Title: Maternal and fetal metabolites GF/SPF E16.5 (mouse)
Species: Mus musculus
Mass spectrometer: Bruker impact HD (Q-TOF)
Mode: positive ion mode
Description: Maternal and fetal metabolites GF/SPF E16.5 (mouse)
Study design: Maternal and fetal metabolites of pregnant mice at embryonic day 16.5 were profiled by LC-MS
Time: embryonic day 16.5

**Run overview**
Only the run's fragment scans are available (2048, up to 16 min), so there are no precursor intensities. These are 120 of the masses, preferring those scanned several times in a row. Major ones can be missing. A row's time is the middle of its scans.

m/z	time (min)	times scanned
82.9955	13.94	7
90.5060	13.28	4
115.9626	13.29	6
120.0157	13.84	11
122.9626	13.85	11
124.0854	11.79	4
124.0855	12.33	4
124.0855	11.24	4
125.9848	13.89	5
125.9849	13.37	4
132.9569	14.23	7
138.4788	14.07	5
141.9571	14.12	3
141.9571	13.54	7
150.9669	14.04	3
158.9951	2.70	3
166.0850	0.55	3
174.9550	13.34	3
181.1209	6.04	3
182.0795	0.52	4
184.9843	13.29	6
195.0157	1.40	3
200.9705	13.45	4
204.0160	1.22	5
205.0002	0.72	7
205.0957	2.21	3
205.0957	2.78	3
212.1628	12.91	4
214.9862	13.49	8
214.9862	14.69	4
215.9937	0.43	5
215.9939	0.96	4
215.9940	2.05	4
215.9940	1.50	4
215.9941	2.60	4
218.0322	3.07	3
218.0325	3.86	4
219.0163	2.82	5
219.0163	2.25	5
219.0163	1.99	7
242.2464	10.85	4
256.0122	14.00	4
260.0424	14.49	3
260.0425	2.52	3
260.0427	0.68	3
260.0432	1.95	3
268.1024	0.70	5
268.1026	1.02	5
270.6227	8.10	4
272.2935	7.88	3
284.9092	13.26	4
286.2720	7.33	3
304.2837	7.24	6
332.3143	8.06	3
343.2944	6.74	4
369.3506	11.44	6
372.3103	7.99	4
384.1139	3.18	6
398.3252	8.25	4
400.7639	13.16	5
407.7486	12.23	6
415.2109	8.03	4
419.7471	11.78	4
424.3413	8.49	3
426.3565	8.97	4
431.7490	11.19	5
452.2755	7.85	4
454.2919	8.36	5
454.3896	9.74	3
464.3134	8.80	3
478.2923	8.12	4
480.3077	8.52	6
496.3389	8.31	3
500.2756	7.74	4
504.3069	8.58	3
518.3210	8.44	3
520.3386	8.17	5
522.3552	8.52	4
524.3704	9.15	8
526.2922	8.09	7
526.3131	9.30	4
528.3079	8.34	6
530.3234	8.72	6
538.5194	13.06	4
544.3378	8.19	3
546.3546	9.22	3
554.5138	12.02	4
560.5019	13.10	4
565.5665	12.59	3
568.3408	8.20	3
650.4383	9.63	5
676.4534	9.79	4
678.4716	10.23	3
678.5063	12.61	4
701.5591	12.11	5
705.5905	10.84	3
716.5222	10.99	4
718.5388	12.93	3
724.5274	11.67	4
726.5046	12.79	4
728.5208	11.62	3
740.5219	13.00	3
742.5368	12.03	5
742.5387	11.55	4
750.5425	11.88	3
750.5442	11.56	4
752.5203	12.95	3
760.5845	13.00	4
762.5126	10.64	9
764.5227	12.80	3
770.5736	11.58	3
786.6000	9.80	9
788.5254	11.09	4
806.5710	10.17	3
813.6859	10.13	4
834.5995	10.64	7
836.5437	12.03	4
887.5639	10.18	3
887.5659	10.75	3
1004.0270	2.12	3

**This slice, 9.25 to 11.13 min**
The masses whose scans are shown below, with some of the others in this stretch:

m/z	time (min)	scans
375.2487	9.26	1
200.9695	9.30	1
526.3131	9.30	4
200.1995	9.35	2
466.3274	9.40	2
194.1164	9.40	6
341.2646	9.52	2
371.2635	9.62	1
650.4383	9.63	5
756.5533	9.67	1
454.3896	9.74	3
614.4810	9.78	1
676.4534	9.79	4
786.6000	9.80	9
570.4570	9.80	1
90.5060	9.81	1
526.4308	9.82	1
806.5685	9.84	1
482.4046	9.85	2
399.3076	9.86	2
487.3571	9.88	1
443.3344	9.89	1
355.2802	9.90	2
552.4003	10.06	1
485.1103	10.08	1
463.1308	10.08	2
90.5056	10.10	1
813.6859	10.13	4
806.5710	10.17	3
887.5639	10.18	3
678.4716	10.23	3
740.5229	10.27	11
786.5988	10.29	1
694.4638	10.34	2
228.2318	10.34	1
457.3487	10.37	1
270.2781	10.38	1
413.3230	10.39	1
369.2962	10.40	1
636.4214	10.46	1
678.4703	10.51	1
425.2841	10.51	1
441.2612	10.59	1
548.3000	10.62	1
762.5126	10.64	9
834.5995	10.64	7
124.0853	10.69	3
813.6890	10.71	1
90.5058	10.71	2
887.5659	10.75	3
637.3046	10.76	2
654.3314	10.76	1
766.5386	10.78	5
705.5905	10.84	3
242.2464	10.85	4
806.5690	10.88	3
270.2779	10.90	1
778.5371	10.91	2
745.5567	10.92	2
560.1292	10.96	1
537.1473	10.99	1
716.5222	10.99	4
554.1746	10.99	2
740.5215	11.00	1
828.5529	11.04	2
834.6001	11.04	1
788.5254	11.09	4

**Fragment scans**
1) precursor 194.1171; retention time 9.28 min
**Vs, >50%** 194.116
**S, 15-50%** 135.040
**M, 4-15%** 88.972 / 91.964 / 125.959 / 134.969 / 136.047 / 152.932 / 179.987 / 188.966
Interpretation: Tentative composition C11H16NO2+.

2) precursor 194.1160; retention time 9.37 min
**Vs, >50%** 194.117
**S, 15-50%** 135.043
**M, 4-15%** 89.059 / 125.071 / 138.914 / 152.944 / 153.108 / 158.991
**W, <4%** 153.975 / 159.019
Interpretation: Tentative composition C11H16NO2+. This scan alone may not settle the call. Estimated probability 0.75.
Peak formulas, by exact mass: 135.043 = C8H7O2+; 194.117 = C11H16NO2+ precursor

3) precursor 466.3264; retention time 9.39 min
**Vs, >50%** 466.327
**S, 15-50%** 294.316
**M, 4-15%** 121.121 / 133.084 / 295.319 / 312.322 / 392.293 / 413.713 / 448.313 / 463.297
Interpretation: Ion formula C23H49NO6P+; adduct and structure open. This scan alone may not settle the call.

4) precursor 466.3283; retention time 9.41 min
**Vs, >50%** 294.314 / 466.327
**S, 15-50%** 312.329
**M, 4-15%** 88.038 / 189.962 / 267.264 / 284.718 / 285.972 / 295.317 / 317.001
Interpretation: Tentative composition C23H49NO6P+.

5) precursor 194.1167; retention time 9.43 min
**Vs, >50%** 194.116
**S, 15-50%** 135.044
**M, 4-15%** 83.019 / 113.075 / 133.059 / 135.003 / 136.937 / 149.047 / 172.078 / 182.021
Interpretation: Tentative composition C11H16NO2+.

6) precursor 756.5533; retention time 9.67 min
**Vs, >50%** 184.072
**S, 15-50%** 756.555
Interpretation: phosphatidylcholine; PC 34:3; C42H78NO8P; [M+H]+.
Peak formulas, by exact mass: 184.072 = C5H15NO4P+; 756.555 = C42H79NO8P+ precursor

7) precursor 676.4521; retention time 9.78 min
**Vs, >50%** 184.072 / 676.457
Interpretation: Tentative composition C35H67NO9P+. Estimated probability 0.74.
Peak formulas, by exact mass: 184.072 = C5H15NO4P+; 676.457 = C35H67NO9P+ precursor

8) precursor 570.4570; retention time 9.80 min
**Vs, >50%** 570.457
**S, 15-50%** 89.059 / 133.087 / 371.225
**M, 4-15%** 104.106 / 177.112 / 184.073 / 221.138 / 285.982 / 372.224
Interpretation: No confident formula. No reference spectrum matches.

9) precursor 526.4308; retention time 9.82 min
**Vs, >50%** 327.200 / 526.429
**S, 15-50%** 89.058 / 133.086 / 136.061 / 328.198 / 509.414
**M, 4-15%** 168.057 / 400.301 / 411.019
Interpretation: Tentative composition C27H60NO8+. The call may need more than this one scan. Estimated probability 0.67.
Peak formulas, by exact mass: 327.200 = C14H31O8+; 526.429 = C27H60NO8+ precursor

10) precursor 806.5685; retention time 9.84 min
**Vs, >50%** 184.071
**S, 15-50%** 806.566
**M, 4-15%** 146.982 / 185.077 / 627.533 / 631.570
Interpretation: Ion formula C46H81NO8P+; adduct and structure open. Estimated probability 0.95. Class: Glycerophospholipids. This scan alone may not settle the call.
Peak formulas, by exact mass: 627.533 = C41H71O4+; 806.566 = C46H81NO8P+ precursor

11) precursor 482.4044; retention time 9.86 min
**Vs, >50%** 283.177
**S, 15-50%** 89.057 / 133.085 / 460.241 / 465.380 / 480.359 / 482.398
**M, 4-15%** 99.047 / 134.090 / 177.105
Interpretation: Tentative composition C25H56NO7+. The call may need more than this one scan. Much of the strong signal is not assigned to this ion.

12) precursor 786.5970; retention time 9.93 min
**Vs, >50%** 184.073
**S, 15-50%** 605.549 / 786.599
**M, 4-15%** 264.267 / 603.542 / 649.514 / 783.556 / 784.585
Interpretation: phosphatidylcholine; PC 36:2; C44H84NO8P; [M+H]+.
Peak formulas, by exact mass: 184.073 = C5H15NO4P+; 264.267 = C18H34N+; 605.549 = C39H73O4+; 786.599 = C44H85NO8P+ precursor

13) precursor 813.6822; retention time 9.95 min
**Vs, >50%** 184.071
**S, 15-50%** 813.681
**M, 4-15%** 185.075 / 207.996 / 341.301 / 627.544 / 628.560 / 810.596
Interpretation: Lipid: SM 42:2;O2 (C47H93N2O6P, [M+H]+).
Peak formulas, by exact mass: 184.071 = C5H15NO4P+; 627.544 = C38H76O4P+; 813.681 = C47H94N2O6P+ precursor

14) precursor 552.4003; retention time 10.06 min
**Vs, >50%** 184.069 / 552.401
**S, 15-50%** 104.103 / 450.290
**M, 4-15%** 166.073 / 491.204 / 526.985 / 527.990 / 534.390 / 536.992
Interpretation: Ion formula C28H59NO7P+; adduct and structure open. This scan alone may not settle the call.

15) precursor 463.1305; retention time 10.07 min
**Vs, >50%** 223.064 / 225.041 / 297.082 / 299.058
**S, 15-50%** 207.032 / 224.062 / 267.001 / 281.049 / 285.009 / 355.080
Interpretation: No confident formula. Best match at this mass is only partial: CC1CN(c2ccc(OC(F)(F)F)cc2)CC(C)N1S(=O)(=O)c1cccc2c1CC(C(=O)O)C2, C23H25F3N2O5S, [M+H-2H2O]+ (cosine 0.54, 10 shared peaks).

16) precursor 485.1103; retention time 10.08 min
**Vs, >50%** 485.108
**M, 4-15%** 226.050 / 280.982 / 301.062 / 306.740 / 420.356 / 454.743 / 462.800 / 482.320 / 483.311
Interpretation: Tentative composition C23H21F3N2NaO3S+. This ion alone may not settle the call.

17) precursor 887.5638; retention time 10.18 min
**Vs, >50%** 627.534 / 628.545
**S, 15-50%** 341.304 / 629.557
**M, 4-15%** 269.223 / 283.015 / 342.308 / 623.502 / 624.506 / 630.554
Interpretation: Likely formula C47H83O13P ([M+H]+, ion C47H84O13P+). Estimated probability 0.91.
Peak formulas, by exact mass: 283.015 = C15H8O4P+; 341.304 = C21H41O3+; 627.534 = C41H71O4+; 629.557 = C38H78O4P+

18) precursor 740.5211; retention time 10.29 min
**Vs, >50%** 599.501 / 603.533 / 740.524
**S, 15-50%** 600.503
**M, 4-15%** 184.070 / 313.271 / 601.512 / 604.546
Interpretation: Ion formula C41H75NO8P+; adduct and structure open. Estimated probability 0.97. Class: Glycerophospholipids. This scan alone may not settle the call.
Peak formulas, by exact mass: 313.271 = C19H37O3+; 599.501 = C39H67O4+; 603.533 = C39H71O4+; 740.524 = C41H75NO8P+ precursor

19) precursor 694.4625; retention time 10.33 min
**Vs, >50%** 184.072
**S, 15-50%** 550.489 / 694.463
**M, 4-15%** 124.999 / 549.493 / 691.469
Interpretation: A weak lead: PS 29:0, C35H68NO10P, [M+H]+. This scan alone may not settle the call. Estimated probability 0.69.
Peak formulas, by exact mass: 124.999 = C2H6O4P+; 184.072 = C5H15NO4P+; 694.463 = C35H69NO10P+ precursor

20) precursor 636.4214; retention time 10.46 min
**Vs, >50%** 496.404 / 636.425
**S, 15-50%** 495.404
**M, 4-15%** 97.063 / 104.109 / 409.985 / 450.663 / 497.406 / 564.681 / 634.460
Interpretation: Tentative composition C32H63NO9P+.

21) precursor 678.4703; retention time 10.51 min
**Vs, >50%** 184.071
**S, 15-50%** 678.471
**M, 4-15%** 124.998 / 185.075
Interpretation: Ion formula C35H69NO9P+; adduct and structure open. Estimated probability 0.99. Class: Glycerophospholipids.
Peak formulas, by exact mass: 124.998 = C2H6O4P+; 678.471 = C35H69NO9P+ precursor

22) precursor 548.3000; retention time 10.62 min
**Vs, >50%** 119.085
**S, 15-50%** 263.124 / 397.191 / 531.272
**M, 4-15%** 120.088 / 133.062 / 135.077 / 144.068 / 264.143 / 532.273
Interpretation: Likely formula C33H38O6 ([M+NH4]+, ion C33H42NO6+). This scan alone may not settle the call. Estimated probability 0.84.
Peak formulas, by exact mass: 119.085 = C9H11+; 264.143 = C11H22NO6+; 531.272 = C33H39O6+

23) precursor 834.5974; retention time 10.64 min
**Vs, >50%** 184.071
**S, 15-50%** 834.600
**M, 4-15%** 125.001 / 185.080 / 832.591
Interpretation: [M+H]+ of PC 40:6, C48H84NO8P (rule-based lipid annotation). Only the total of carbons and double bonds is known.
Peak formulas, by exact mass: 185.080 = C9H13O4+; 834.600 = C48H85NO8P+ precursor

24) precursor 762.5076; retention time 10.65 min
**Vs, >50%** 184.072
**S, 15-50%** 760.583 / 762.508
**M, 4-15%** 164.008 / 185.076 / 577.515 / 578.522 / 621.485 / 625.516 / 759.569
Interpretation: Tentative composition C43H73NO8P+. This scan alone may not settle the call. Estimated probability 0.63.
Peak formulas, by exact mass: 184.072 = C5H15NO4P+; 577.515 = C37H69O4+; 621.485 = C41H65O4+; 625.516 = C41H69O4+; 762.508 = C43H73NO8P+ precursor

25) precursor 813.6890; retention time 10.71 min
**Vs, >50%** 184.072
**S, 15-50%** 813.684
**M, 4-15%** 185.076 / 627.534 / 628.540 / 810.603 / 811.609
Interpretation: Likely formula C47H93N2O6P ([M+H]+, ion C47H94N2O6P+). Estimated probability 0.92.
Peak formulas, by exact mass: 184.072 = C5H15NO4P+; 813.684 = C47H94N2O6P+ precursor

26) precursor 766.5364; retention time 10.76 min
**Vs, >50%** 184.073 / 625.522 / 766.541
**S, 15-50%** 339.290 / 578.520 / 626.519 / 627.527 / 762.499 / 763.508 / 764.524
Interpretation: Ion formula C43H77NO8P+; adduct and structure open. Estimated probability 0.98. Class: Glycerophospholipids.
Peak formulas, by exact mass: 184.073 = C5H15NO4P+; 339.290 = C21H39O3+; 625.522 = C41H69O4+; 766.541 = C43H77NO8P+ precursor

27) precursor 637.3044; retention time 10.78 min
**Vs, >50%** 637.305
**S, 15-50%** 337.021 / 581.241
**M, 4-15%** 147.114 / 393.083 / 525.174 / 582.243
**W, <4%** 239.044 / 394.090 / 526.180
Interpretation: Tentative composition C33H51O8P2+. Estimated probability 0.58.
Ranked candidates for C33H50O8P2 [M+H]+: CC(C)(C)c1ccc(OP2(=O)OCC3(CO2)COP(=O)(Oc2ccc(C(C)(C)C)cc2C(C)(C)C)OC3)c(C(C)(C)C)c1, p=0.45; something else, p=0.55
Peak formulas, by exact mass: 239.044 = C4H17O7P2+; 393.083 = C15H23O8P2+; 581.241 = C29H43O8P2+; 637.305 = C33H51O8P2+ precursor

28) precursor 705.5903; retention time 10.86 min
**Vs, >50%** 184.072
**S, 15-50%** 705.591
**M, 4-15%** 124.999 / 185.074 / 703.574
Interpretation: [M+H]+ of SM 34:0;O2, C39H81N2O6P (rule-based lipid annotation).
Peak formulas, by exact mass: 124.999 = C2H6O4P+; 184.072 = C5H15NO4P+; 705.591 = C39H82N2O6P+ precursor

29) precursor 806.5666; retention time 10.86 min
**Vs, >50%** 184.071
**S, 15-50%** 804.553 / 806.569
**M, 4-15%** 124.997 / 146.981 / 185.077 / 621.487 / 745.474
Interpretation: Likely formula C46H80NO8P ([M+H]+, ion C46H81NO8P+). Estimated probability 0.91.
Peak formulas, by exact mass: 184.071 = C5H15NO4P+; 806.569 = C46H81NO8P+ precursor

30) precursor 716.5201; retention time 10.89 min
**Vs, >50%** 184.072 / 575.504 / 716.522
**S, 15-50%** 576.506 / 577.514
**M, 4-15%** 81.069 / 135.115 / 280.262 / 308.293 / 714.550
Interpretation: Ion formula C39H75NO8P+; adduct and structure open. Estimated probability 1.00.
Peak formulas, by exact mass: 81.069 = C6H9+; 184.072 = C5H15NO4P+; 280.262 = C18H34NO+; 308.293 = C20H38NO+; 575.504 = C37H67O4+; 577.514 = C37H69O4+; 716.522 = C39H75NO8P+ precursor

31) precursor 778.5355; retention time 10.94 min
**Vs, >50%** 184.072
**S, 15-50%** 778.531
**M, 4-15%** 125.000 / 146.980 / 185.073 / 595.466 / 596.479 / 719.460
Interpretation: Likely formula C44H76NO8P ([M+H]+, ion C44H77NO8P+). Estimated probability 0.83. Class: Glycerophospholipids.
Peak formulas, by exact mass: 125.000 = C2H6O4P+; 184.072 = C5H15NO4P+; 719.460 = C41H68O8P+; 778.531 = C44H77NO8P+ precursor

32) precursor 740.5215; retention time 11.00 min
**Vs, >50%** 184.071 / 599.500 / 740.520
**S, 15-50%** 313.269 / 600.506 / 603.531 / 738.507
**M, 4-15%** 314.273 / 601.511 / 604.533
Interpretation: Ion formula C41H75NO8P+; adduct and structure open. Estimated probability 0.95.
Peak formulas, by exact mass: 184.071 = C5H15NO4P+; 599.500 = C39H67O4+; 603.531 = C39H71O4+; 740.520 = C41H75NO8P+ precursor

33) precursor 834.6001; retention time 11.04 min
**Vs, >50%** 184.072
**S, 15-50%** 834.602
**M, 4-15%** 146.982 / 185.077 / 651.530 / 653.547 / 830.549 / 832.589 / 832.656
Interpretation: [M+H]+ of PC 40:6, C48H84NO8P. Estimated probability 0.92.
Peak formulas, by exact mass: 184.072 = C5H15NO4P+; 834.602 = C48H85NO8P+ precursor

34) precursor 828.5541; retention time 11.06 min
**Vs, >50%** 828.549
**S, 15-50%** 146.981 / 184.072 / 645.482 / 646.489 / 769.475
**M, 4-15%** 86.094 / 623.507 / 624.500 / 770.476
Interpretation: A weak lead: PC 38:6, C46H80NO8P, [M+Na]+. Estimated probability 0.64.
Peak formulas, by exact mass: 146.981 = C2H5NaO4P+; 769.475 = C43H71NaO8P+; 828.549 = C46H80NNaO8P+ precursor

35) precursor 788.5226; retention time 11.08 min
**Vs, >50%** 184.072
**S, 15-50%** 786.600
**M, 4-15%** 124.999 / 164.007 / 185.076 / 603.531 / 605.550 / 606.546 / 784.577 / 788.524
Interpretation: Tentative composition C45H75NO8P+. Estimated probability 0.53.
Peak formulas, by exact mass: 124.999 = C2H6O4P+; 184.072 = C5H15NO4P+; 603.531 = C39H71O4+; 788.524 = C45H75NO8P+ precursor

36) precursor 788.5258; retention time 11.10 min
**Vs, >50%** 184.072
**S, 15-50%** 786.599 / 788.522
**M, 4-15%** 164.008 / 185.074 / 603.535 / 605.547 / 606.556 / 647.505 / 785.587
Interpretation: Ion formula C45H75NO8P+; adduct and structure open. Estimated probability 0.90. Class: Glycerophospholipids. This scan alone may not settle the call.
Peak formulas, by exact mass: 184.072 = C5H15NO4P+; 603.535 = C39H71O4+; 647.505 = C43H67O4+; 788.522 = C45H75NO8P+ precursor

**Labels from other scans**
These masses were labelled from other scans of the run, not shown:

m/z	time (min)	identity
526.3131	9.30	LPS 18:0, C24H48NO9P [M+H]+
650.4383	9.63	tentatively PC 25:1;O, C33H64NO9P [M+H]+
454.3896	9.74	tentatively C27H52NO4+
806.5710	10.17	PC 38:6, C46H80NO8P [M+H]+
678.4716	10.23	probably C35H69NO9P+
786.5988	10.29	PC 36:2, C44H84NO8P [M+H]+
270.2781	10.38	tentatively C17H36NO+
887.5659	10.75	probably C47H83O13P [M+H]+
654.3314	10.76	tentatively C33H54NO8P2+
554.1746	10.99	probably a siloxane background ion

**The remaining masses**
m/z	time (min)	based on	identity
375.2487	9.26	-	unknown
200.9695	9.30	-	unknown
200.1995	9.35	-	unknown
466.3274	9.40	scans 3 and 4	probably C23H49NO6P+
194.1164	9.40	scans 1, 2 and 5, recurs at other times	tentatively C11H16NO2+ (perhaps background, or a peak's tail)
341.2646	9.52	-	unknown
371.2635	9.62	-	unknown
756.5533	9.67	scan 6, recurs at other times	PC 34:3, C42H78NO8P [M+H]+ (perhaps background, or a peak's tail)
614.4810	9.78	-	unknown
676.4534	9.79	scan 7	tentatively C35H67NO9P+
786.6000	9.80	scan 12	PC 36:2, C44H84NO8P [M+H]+
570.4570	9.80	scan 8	unknown
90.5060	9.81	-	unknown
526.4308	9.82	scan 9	tentatively C27H60NO8+
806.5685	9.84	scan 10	probably C46H81NO8P+
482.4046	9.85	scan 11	tentatively C25H56NO7+ (the spectrum may be mixed)
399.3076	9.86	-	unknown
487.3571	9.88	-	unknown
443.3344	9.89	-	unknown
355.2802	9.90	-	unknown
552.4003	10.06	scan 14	probably C28H59NO7P+
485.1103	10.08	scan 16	tentatively C23H21F3N2NaO3S+
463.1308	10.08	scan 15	unknown
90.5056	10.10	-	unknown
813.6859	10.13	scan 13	SM 42:2;O2, C47H93N2O6P [M+H]+
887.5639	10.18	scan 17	probably C47H83O13P [M+H]+
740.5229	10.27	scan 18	probably C41H75NO8P+
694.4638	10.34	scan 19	tentatively PS 29:0, C35H68NO10P [M+H]+
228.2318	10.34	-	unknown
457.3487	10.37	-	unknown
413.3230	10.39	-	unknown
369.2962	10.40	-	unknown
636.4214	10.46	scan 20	tentatively C32H63NO9P+
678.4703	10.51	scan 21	C35H69NO9P+
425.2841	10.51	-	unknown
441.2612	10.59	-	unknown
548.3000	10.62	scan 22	probably C33H38O6 [M+NH4]+
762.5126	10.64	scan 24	tentatively C43H73NO8P+
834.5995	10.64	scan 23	PC 40:6, C48H84NO8P [M+H]+
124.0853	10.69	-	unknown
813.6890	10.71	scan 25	probably C47H93N2O6P [M+H]+
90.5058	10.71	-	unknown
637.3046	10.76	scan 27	tentatively C33H51O8P2+
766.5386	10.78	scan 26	C43H77NO8P+
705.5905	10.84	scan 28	SM 34:0;O2, C39H81N2O6P [M+H]+
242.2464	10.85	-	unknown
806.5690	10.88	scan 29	probably C46H80NO8P [M+H]+
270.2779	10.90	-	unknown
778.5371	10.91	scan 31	probably C44H76NO8P [M+H]+
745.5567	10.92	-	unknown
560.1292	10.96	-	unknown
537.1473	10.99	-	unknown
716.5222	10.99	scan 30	C39H75NO8P+
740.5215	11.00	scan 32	C41H75NO8P+
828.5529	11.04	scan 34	tentatively PC 38:6, C46H80NO8P [M+Na]+
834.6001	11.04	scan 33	PC 40:6, C48H84NO8P [M+H]+
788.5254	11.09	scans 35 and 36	tentatively C45H75NO8P+